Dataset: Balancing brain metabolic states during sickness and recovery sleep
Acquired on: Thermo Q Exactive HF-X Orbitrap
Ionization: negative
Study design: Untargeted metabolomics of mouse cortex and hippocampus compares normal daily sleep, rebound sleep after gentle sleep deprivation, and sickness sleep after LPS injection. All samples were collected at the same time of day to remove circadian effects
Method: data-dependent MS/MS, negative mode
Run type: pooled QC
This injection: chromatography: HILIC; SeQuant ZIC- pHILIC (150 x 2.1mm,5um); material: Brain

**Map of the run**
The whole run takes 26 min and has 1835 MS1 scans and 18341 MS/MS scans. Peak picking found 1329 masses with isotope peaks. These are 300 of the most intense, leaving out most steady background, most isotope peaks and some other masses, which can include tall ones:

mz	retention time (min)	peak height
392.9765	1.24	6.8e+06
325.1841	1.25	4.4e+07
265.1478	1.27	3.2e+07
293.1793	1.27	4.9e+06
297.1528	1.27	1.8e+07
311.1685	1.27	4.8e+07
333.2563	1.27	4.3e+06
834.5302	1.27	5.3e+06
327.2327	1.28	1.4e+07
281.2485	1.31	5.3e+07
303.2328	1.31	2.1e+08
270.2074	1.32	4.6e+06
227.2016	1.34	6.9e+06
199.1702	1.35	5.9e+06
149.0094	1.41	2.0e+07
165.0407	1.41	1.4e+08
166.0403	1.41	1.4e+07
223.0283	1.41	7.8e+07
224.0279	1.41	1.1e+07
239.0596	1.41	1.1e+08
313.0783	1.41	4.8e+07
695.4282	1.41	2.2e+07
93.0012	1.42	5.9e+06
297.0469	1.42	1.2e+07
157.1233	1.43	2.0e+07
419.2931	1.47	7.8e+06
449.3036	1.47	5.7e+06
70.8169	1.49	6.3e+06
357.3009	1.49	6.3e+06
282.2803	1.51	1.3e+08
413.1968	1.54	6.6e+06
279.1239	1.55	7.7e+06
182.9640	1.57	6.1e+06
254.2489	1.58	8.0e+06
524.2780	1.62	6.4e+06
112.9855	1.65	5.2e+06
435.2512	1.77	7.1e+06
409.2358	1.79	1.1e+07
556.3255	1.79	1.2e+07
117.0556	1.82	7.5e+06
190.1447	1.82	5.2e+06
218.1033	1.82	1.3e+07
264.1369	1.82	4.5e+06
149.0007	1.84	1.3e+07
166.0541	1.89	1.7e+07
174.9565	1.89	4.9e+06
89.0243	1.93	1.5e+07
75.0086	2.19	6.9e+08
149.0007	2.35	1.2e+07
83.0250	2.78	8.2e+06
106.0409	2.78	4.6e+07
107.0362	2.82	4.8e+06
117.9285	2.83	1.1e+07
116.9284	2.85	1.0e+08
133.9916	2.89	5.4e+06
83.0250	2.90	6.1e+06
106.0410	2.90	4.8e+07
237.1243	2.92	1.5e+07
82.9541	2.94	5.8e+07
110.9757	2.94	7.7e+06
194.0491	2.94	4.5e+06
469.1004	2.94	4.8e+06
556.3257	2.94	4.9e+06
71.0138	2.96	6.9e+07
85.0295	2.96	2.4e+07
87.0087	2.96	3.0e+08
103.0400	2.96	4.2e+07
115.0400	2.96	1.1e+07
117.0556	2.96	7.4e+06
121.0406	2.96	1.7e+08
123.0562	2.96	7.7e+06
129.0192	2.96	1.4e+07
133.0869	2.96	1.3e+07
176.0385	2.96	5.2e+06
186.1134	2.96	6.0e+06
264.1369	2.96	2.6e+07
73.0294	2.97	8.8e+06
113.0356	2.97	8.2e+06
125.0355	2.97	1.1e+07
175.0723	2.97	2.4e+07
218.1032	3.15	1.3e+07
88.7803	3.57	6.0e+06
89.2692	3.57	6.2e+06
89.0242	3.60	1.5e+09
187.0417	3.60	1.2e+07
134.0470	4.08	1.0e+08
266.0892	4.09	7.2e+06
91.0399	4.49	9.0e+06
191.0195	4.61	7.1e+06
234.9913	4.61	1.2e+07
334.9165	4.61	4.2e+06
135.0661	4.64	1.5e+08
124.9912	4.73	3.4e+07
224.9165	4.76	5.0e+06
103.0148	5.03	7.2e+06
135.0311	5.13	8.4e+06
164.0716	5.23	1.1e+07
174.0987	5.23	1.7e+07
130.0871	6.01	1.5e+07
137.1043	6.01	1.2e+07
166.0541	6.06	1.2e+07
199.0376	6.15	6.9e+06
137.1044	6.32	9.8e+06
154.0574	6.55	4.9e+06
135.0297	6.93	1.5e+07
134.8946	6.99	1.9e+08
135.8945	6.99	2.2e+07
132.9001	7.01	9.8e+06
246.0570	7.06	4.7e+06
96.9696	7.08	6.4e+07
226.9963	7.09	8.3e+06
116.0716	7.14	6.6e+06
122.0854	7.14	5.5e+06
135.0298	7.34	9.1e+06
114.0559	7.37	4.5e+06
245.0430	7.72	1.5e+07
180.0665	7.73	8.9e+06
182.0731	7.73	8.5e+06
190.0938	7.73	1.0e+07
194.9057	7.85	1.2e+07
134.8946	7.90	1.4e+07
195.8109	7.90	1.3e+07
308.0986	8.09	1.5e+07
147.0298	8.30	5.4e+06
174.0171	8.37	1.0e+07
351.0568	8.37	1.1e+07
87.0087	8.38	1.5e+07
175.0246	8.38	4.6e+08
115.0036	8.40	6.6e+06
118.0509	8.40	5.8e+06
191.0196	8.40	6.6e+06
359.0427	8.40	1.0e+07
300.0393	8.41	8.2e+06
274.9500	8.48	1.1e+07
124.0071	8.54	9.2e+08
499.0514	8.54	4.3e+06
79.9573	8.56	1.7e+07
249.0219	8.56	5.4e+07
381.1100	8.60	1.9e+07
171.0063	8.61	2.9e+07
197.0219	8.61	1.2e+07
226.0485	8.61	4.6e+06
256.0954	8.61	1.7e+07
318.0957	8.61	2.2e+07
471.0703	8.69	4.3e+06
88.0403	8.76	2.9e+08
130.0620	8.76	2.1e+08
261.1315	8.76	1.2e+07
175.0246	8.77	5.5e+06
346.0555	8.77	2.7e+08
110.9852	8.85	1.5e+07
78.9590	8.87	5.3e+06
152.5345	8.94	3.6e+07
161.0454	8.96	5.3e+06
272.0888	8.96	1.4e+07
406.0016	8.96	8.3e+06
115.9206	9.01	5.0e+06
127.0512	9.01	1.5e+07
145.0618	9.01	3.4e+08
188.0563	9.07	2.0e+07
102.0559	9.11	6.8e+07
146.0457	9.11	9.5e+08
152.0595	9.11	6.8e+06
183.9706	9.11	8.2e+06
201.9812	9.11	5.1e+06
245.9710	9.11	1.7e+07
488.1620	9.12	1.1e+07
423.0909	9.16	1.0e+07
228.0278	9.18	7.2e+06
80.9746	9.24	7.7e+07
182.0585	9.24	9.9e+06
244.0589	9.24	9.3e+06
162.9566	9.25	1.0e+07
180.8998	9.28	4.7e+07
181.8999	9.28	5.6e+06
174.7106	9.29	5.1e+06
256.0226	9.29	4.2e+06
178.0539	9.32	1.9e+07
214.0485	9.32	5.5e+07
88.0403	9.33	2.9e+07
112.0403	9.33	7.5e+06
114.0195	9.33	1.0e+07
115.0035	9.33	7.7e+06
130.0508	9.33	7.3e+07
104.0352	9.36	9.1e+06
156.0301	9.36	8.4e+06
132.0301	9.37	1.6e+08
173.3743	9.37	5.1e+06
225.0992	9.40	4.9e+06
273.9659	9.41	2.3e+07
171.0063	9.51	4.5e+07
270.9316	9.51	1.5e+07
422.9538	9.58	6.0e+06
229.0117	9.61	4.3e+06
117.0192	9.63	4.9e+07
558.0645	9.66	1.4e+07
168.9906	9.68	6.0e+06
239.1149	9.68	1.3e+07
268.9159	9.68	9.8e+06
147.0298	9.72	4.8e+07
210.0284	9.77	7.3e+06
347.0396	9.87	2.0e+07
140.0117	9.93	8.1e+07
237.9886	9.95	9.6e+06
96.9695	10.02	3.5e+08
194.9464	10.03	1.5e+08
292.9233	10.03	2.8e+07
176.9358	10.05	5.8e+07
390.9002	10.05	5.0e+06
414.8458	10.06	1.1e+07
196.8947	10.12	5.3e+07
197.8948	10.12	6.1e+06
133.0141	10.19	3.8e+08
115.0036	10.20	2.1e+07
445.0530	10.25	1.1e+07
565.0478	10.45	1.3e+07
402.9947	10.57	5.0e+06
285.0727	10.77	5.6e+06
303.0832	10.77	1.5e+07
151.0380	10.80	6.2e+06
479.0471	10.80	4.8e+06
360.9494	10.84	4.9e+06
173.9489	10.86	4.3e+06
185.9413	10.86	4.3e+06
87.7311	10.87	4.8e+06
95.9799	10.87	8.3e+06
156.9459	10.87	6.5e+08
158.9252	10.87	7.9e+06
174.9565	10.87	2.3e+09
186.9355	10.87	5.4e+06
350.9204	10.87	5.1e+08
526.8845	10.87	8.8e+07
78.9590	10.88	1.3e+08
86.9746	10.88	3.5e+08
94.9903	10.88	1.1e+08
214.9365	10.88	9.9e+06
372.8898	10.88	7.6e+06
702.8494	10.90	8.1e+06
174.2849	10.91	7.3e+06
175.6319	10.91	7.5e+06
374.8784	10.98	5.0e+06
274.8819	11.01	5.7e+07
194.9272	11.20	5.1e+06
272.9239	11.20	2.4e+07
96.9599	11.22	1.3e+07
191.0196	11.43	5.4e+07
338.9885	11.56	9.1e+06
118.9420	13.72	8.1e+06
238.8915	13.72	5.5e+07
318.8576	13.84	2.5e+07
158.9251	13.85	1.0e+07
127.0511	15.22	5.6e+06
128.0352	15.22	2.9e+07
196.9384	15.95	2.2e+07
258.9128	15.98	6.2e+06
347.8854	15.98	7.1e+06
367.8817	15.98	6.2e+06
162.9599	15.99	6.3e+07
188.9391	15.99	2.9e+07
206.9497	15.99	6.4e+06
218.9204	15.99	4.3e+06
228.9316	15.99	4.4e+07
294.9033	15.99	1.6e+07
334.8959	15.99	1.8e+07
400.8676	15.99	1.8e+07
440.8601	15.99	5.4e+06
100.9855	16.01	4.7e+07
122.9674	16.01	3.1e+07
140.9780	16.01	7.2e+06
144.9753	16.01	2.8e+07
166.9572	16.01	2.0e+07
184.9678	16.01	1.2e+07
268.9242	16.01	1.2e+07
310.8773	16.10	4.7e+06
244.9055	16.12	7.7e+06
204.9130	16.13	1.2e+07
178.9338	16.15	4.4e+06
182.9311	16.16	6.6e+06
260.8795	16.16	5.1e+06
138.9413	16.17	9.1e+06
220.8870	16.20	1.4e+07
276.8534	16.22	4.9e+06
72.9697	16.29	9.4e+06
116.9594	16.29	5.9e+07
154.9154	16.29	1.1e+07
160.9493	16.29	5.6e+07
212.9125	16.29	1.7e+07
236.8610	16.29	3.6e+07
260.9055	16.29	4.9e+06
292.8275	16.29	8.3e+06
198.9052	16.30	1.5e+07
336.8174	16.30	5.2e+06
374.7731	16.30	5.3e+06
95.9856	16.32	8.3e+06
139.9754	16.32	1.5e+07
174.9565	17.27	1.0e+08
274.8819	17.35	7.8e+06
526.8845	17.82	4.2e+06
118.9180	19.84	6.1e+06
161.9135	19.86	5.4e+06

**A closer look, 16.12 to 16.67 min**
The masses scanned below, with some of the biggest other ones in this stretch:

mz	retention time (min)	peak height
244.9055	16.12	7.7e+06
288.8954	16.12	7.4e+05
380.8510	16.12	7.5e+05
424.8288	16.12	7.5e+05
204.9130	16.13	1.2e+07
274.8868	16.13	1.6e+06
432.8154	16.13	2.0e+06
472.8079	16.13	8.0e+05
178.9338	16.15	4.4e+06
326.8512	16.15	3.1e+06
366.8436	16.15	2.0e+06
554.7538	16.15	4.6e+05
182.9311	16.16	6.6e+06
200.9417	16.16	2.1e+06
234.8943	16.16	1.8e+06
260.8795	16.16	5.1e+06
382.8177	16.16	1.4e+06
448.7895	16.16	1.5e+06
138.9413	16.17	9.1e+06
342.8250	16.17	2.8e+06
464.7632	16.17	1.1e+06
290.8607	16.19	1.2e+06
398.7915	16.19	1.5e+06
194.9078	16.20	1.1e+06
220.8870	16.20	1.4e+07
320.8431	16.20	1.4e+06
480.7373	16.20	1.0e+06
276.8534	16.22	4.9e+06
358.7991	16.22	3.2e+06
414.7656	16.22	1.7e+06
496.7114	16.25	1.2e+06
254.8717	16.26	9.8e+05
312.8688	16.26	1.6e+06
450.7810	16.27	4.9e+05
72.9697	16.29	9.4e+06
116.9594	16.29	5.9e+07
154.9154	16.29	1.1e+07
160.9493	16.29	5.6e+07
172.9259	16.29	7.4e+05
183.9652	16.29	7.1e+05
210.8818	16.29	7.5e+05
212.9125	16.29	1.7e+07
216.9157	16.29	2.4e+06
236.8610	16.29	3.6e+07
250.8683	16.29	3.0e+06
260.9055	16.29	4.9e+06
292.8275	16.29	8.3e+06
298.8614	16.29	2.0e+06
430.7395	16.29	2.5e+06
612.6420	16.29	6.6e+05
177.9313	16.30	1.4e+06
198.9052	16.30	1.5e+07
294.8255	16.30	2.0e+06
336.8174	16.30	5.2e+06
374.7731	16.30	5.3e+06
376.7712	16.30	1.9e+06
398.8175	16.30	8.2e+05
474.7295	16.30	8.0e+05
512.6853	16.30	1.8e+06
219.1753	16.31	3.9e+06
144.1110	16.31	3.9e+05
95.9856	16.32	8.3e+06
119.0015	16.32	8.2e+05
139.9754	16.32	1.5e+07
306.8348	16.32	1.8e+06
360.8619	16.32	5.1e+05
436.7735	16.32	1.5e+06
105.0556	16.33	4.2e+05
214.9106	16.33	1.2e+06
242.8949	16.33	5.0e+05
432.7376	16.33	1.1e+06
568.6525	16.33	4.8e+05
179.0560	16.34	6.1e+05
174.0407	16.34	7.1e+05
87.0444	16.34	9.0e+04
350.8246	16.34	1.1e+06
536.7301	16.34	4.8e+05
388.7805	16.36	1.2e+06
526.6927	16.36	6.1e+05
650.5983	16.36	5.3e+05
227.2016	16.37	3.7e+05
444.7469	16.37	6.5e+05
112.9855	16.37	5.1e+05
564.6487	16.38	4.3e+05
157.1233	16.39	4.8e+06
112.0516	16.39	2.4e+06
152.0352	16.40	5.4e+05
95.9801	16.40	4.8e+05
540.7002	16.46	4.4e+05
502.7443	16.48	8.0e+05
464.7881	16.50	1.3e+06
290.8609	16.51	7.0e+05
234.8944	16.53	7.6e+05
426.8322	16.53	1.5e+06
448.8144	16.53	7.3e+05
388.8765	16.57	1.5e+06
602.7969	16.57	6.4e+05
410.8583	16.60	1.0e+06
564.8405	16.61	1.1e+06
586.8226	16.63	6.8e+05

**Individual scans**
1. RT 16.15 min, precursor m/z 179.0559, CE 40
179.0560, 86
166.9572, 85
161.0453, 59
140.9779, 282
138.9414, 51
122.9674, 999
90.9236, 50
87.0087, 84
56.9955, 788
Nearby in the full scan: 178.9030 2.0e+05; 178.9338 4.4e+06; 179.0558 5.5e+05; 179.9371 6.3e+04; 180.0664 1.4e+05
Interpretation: Tentative composition C6H11O6-. Some main peaks are unassigned, so the spectrum may be mixed. The spectrum may be mixed.

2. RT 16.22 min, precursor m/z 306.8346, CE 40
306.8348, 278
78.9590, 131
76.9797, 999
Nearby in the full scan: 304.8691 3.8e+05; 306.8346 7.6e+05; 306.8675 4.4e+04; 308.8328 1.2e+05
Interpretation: Likely inorganic or metal-containing ion. Estimated probability 0.80.

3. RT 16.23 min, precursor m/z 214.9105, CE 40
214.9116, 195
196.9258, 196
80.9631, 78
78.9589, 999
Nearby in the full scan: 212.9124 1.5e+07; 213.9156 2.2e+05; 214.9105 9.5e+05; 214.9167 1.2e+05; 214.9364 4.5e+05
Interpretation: Likely inorganic or metal-containing ion. Estimated probability 0.80.

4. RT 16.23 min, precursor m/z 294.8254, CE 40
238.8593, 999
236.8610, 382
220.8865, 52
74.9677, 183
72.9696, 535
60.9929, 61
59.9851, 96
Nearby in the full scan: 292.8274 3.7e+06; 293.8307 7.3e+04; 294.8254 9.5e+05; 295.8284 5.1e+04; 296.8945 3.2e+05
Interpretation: Likely inorganic or metal-containing ion. Estimated probability 0.80.

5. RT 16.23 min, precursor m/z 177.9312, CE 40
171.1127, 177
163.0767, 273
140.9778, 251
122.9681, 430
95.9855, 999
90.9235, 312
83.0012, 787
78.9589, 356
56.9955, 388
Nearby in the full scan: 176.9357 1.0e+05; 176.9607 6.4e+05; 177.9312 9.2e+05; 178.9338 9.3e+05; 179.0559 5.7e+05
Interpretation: Likely inorganic or metal-containing ion. A better scan would help confirm this. Estimated probability 0.78.

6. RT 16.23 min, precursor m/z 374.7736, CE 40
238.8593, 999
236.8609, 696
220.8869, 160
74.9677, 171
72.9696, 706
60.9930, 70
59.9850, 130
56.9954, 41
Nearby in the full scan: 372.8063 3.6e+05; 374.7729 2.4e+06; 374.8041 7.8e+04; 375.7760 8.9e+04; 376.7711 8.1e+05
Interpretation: Likely inorganic or metal-containing ion. Estimated probability 0.65.

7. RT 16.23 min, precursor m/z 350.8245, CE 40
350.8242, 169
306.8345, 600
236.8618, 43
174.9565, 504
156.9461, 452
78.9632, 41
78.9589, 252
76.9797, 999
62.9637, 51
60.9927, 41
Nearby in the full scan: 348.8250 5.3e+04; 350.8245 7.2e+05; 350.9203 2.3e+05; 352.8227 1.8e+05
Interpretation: Likely inorganic or metal-containing ion. Estimated probability 0.80.

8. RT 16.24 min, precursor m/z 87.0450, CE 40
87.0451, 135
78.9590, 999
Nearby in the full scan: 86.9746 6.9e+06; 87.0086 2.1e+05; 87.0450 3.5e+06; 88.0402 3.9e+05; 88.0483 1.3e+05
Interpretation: Tentative composition C4H7O2-. Some main peaks are unassigned, so the spectrum may be mixed. The spectrum may be mixed.

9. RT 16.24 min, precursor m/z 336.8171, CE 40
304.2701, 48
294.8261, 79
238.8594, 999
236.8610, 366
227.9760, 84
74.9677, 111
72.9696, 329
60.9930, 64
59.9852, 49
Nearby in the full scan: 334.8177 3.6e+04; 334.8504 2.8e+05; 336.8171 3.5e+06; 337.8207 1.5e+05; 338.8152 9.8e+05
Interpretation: Likely inorganic or metal-containing ion. Estimated probability 0.65.

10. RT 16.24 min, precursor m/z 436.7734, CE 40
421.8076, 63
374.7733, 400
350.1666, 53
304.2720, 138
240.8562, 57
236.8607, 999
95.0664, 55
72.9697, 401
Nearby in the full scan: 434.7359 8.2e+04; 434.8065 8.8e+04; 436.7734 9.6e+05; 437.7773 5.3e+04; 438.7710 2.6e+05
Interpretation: Likely inorganic or metal-containing ion. Estimated probability 0.80.

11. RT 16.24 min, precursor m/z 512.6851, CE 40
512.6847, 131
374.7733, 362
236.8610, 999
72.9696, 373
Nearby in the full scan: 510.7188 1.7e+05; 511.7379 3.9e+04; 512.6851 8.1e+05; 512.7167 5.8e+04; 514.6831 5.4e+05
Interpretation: Likely inorganic or metal-containing ion. Estimated probability 0.80.

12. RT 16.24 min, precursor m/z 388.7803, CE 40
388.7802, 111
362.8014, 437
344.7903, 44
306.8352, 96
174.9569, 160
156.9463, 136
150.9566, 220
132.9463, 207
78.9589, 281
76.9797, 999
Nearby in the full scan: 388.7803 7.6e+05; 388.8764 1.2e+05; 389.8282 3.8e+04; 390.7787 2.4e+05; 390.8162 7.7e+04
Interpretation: Likely inorganic or metal-containing ion. Estimated probability 0.80.

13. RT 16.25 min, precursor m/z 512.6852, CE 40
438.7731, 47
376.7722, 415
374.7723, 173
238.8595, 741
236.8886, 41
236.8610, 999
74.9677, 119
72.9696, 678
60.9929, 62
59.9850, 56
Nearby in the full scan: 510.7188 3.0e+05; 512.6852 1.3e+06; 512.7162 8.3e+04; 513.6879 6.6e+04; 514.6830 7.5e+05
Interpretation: Likely inorganic or metal-containing ion. Estimated probability 0.80.

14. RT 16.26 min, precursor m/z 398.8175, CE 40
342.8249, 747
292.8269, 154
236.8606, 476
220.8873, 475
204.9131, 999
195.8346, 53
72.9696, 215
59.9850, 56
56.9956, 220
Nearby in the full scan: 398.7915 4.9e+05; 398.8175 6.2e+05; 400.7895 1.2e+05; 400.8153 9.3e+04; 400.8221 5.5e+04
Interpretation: Likely inorganic or metal-containing ion. Estimated probability 0.80.

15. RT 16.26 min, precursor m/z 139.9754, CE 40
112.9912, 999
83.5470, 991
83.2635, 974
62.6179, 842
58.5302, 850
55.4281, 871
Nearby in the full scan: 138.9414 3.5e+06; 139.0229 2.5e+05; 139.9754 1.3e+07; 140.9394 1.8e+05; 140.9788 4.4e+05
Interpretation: Tentative composition CH3NO5P-. A better scan would help confirm this. Some main peaks are unassigned, so the spectrum may be mixed.

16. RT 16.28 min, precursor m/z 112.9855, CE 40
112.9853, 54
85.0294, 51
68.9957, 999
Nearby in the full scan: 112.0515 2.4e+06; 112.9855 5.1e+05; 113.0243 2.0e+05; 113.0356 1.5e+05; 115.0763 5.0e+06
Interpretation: [M-H]- of C2HF3O2; a weak lead is Trifluoroacetic acid, O=C(O)C(F)(F)F or something close to it. Estimated probability 0.52. Class: Carboxylic acids and derivatives. The spectrum may be mixed.
Annotated peaks: m/z 112.9853 C2F3O2- (precursor) | m/z 68.9957 CF3- loss of CO2
Candidates for C2HF3O2 [M-H]-, with the chance of each: Trifluoroacetic acid, O=C(O)C(F)(F)F 0.49 | other 0.51

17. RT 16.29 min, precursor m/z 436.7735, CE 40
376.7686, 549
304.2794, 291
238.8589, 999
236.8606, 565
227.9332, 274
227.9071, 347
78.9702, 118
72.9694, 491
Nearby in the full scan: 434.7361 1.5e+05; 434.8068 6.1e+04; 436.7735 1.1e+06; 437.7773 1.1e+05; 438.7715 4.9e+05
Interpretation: Likely inorganic or metal-containing ion. Estimated probability 0.65.

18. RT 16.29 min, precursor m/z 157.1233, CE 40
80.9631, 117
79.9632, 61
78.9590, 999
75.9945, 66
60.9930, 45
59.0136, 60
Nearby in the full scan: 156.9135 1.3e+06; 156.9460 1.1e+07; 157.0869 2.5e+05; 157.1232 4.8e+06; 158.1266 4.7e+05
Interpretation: Tentative composition C9H17O2-. Some main peaks are unassigned, so the spectrum may be mixed. The spectrum may be mixed.

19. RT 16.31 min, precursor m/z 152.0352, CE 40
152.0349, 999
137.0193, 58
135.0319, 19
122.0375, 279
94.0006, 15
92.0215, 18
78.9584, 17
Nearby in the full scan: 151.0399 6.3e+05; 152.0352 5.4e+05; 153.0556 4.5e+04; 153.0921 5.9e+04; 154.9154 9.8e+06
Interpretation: C7H6NO3-; most likely C7H7NO3 as [M-H]-. No structure assigned.

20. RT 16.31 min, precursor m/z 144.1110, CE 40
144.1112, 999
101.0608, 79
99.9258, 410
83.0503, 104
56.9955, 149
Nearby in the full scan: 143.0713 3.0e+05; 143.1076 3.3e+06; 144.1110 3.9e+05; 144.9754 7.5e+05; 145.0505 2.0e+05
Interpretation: The ion is C8H15O2-. The selected precursor is its M+1 isotope peak.

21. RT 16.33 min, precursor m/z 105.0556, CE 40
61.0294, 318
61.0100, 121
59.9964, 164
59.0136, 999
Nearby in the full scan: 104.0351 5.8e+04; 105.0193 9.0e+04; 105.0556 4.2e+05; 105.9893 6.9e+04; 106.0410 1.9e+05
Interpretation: [M-H]- of C4H10O3; a weak lead is Diethylene glycol, OCCOCCO or something close to it. Estimated probability 0.51. Class: Organooxygen compounds.
Annotated peaks: m/z 61.0294 C2H5O2- loss of C2H4O | m/z 59.0136 C2H3O2- loss of C2H6O
Candidates for C4H10O3 [M-H]-, with the chance of each: Diethylene glycol, OCCOCCO 0.45 | other 0.55

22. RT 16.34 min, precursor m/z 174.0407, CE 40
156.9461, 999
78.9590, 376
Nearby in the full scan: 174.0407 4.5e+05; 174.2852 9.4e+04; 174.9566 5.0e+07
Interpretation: Tentative composition C6H8NO5-. Some main peaks are unassigned, so the spectrum may be mixed.

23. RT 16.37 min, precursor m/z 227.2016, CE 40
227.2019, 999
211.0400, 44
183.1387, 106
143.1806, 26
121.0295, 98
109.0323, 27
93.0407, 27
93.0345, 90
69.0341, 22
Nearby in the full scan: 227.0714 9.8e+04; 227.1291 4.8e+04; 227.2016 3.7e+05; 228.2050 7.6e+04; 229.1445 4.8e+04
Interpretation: C14H27O2-; most likely C14H28O2 as [M-H]-. No structure assigned.

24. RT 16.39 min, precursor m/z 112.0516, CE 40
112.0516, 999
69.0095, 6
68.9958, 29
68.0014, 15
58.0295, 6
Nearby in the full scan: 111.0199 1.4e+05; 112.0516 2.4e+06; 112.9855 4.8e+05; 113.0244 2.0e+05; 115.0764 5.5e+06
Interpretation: C4H6N3O-; most likely C4H7N3O as [M-H]-. No structure assigned.

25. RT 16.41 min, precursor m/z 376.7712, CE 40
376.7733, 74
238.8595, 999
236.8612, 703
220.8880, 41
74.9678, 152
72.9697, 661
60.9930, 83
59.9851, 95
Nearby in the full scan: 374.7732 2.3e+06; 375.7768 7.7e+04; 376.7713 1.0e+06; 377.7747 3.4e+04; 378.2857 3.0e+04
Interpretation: Likely inorganic or metal-containing ion. Estimated probability 0.80.

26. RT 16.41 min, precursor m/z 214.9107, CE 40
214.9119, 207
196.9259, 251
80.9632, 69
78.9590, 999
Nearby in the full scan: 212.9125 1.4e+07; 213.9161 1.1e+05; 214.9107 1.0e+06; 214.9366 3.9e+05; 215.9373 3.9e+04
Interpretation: Likely inorganic or metal-containing ion. Estimated probability 0.80.

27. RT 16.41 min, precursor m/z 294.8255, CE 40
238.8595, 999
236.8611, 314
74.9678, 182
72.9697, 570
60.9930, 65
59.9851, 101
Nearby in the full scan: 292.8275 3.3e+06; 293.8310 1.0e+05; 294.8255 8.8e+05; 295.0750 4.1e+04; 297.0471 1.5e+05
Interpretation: Likely inorganic or metal-containing ion. Estimated probability 0.80.

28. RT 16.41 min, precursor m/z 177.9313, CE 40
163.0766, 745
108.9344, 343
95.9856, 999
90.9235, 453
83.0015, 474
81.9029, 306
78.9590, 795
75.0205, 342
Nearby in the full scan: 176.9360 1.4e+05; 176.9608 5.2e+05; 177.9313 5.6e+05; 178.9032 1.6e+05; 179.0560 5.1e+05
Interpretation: Likely inorganic or metal-containing ion. Estimated probability 0.80.

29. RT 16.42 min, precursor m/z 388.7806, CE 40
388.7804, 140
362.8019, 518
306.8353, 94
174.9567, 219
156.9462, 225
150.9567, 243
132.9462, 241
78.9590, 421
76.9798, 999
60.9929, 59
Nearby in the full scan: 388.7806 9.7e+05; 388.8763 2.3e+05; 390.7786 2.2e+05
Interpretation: Likely inorganic or metal-containing ion. Estimated probability 0.80.

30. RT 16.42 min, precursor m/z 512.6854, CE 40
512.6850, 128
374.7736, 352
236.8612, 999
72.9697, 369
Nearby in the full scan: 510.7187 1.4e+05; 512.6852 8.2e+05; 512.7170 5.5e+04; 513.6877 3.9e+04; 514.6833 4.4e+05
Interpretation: Likely inorganic or metal-containing ion. Estimated probability 0.80.

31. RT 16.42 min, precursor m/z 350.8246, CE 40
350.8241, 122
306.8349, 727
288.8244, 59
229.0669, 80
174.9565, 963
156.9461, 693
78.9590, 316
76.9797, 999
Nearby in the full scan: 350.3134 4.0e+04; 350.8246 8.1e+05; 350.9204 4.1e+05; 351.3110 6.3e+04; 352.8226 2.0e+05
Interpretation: Likely inorganic or metal-containing ion. Estimated probability 0.80.

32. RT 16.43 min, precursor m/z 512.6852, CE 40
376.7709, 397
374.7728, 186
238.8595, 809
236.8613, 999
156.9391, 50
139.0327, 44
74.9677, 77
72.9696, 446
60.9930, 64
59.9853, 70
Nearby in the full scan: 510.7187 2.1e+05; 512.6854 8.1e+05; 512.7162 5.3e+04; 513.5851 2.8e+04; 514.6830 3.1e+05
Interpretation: Likely inorganic or metal-containing ion. Estimated probability 0.80.

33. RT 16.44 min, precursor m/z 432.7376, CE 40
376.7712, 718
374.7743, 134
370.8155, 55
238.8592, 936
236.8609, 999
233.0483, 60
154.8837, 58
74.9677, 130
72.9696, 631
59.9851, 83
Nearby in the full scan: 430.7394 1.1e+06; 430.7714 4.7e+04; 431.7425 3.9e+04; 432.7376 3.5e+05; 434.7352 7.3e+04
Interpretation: Likely inorganic or metal-containing ion. Estimated probability 0.80.

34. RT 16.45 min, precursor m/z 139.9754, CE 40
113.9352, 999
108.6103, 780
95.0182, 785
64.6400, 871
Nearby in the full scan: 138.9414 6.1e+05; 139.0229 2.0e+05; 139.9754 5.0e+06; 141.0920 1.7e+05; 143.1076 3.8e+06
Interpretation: Tentative composition CH3NO5P-. A better scan would help confirm this. Some main peaks are unassigned, so the spectrum may be mixed.

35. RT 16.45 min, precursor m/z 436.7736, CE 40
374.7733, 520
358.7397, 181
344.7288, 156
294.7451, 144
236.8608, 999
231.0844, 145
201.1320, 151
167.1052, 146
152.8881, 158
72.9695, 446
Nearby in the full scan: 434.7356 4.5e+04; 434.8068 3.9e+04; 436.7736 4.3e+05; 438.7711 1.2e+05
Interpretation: Likely inorganic or metal-containing ion. Estimated probability 0.80.

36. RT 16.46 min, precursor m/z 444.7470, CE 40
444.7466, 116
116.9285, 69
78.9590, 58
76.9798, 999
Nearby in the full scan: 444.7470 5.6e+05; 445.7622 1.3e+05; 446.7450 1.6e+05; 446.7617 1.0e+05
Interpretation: Likely inorganic or metal-containing ion. Estimated probability 0.80.

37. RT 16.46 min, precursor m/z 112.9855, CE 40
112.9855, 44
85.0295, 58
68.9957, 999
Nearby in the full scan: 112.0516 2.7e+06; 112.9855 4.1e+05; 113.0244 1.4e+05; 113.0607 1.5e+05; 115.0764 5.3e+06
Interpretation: [M-H]- of C2HF3O2, probably Trifluoroacetic acid, O=C(O)C(F)(F)F. Estimated probability 0.81. Class: Carboxylic acids and derivatives. The spectrum may be mixed.
Annotated peaks: m/z 112.9855 C2F3O2- (precursor) | m/z 68.9957 CF3- loss of CO2
Candidates for C2HF3O2 [M-H]-, with the chance of each: Trifluoroacetic acid, O=C(O)C(F)(F)F 0.81 | other 0.19

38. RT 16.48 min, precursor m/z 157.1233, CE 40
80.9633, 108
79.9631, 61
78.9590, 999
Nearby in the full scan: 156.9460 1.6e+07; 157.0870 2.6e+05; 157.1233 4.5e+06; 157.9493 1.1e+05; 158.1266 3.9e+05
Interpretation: Tentative composition C9H17O2-. Some main peaks are unassigned, so the spectrum may be mixed. The spectrum may be mixed.

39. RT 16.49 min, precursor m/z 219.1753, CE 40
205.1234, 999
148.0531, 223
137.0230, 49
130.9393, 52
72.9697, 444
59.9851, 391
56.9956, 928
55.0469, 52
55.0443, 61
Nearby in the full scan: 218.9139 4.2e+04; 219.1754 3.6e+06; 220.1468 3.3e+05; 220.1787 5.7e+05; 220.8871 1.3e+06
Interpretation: Tentative composition C15H23O-. A better scan would help confirm this. Some main peaks are unassigned, so the spectrum may be mixed.

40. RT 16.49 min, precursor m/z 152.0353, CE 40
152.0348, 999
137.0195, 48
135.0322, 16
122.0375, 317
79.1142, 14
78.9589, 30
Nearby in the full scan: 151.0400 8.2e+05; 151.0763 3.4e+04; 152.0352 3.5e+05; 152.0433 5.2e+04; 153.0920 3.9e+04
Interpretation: C7H6NO3-; most likely C7H7NO3 as [M-H]-. No structure assigned.

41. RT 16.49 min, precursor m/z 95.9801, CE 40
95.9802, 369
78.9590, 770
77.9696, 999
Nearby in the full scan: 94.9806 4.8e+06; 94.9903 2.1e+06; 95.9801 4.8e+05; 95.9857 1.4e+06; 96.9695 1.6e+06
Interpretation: Likely inorganic or metal-containing ion. Estimated probability 0.65. The spectrum may be mixed.

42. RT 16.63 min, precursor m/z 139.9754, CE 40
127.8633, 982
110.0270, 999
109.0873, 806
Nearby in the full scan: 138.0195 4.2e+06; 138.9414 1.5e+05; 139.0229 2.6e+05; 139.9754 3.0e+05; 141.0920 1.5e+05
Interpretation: Tentative composition CH3NO5P-.

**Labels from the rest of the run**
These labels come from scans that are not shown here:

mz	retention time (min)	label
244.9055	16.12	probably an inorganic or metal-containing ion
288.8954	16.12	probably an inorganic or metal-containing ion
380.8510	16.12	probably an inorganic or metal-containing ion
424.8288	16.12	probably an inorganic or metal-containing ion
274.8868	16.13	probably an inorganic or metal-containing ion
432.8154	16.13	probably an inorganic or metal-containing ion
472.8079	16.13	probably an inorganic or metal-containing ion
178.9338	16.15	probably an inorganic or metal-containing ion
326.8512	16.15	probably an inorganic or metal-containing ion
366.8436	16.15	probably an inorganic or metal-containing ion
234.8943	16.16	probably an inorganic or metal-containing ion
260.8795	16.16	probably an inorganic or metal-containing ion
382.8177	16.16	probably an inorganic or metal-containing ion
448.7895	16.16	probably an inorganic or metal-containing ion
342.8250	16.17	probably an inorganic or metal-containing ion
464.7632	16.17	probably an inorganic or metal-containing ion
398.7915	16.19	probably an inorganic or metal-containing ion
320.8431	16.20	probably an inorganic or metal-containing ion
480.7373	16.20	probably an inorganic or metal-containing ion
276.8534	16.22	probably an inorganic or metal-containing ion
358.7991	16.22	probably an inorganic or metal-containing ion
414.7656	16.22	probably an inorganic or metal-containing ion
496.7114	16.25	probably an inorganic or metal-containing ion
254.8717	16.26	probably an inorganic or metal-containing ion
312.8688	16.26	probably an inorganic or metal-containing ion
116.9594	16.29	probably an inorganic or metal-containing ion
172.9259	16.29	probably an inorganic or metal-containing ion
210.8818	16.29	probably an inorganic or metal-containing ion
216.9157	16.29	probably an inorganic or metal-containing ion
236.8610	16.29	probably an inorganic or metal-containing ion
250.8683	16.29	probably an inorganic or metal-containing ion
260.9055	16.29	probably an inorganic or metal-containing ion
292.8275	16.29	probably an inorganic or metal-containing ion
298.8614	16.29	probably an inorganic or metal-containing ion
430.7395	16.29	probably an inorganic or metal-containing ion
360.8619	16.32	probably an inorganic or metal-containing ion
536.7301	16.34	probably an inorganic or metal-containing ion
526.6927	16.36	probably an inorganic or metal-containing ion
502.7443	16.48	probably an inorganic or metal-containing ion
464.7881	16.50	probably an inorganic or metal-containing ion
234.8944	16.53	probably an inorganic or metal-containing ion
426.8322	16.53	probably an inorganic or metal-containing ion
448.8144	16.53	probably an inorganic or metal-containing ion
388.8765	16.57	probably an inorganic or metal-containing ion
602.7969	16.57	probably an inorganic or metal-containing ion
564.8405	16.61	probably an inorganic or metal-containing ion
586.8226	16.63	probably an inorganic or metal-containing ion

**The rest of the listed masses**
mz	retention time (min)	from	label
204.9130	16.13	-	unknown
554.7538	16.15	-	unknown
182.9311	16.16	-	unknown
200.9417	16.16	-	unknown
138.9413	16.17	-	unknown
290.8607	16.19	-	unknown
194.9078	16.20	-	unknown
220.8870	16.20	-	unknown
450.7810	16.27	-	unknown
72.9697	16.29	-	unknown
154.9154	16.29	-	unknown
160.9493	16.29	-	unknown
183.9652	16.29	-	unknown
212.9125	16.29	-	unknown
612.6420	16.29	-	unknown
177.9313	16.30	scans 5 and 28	probably an inorganic or metal-containing ion
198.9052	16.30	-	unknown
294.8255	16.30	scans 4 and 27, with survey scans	probably an isotope peak of 292.8275
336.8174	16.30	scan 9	probably an inorganic or metal-containing ion
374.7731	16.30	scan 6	probably an inorganic or metal-containing ion
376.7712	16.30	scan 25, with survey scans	probably an isotope peak of 374.7731
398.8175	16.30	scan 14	probably an inorganic or metal-containing ion
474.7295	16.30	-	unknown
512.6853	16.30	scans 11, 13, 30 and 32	probably an inorganic or metal-containing ion
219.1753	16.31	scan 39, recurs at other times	tentatively C15H23O- (the spectrum may be mixed) (perhaps background, or a peak's tail)
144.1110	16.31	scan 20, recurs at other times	perhaps an isotope peak of C8H15O2- (perhaps background, or a peak's tail)
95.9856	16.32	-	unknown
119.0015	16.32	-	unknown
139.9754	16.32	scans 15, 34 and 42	tentatively CH3NO5P- (the spectrum may be mixed)
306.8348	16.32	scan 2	probably an inorganic or metal-containing ion
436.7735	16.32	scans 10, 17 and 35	probably an inorganic or metal-containing ion
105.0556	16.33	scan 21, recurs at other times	tentatively Diethylene glycol or an isomer, C4H10O3 [M-H]-, usually a lab contaminant (perhaps background, or a peak's tail)
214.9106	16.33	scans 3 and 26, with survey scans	probably an isotope peak of 212.9125
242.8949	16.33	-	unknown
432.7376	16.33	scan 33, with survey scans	probably an isotope peak of 430.7395
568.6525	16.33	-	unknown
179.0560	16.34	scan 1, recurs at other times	tentatively C6H11O6- (the spectrum may be mixed) (perhaps background, or a peak's tail)
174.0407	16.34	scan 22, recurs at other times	tentatively C6H8NO5- (the spectrum may be mixed) (perhaps background, or a peak's tail)
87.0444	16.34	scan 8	tentatively C4H7O2- (the spectrum may be mixed)
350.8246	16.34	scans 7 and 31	probably an inorganic or metal-containing ion
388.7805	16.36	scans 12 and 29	probably an inorganic or metal-containing ion
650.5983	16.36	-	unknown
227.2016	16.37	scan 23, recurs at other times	probably C14H28O2 [M-H]- (perhaps background, or a peak's tail)
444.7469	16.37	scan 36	probably an inorganic or metal-containing ion
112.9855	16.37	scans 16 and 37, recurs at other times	likely Trifluoroacetic acid, C2HF3O2 [M-H]- (the spectrum may be mixed), usually a lab contaminant (perhaps background, or a peak's tail)
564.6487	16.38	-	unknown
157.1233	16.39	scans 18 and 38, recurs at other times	tentatively C9H17O2- (the spectrum may be mixed) (perhaps background, or a peak's tail)
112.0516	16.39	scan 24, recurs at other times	probably C4H7N3O [M-H]- (perhaps background, or a peak's tail)
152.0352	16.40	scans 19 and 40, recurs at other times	probably C7H7NO3 [M-H]- (perhaps background, or a peak's tail)
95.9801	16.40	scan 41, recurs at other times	probably an inorganic or metal-containing ion (perhaps background, or a peak's tail)
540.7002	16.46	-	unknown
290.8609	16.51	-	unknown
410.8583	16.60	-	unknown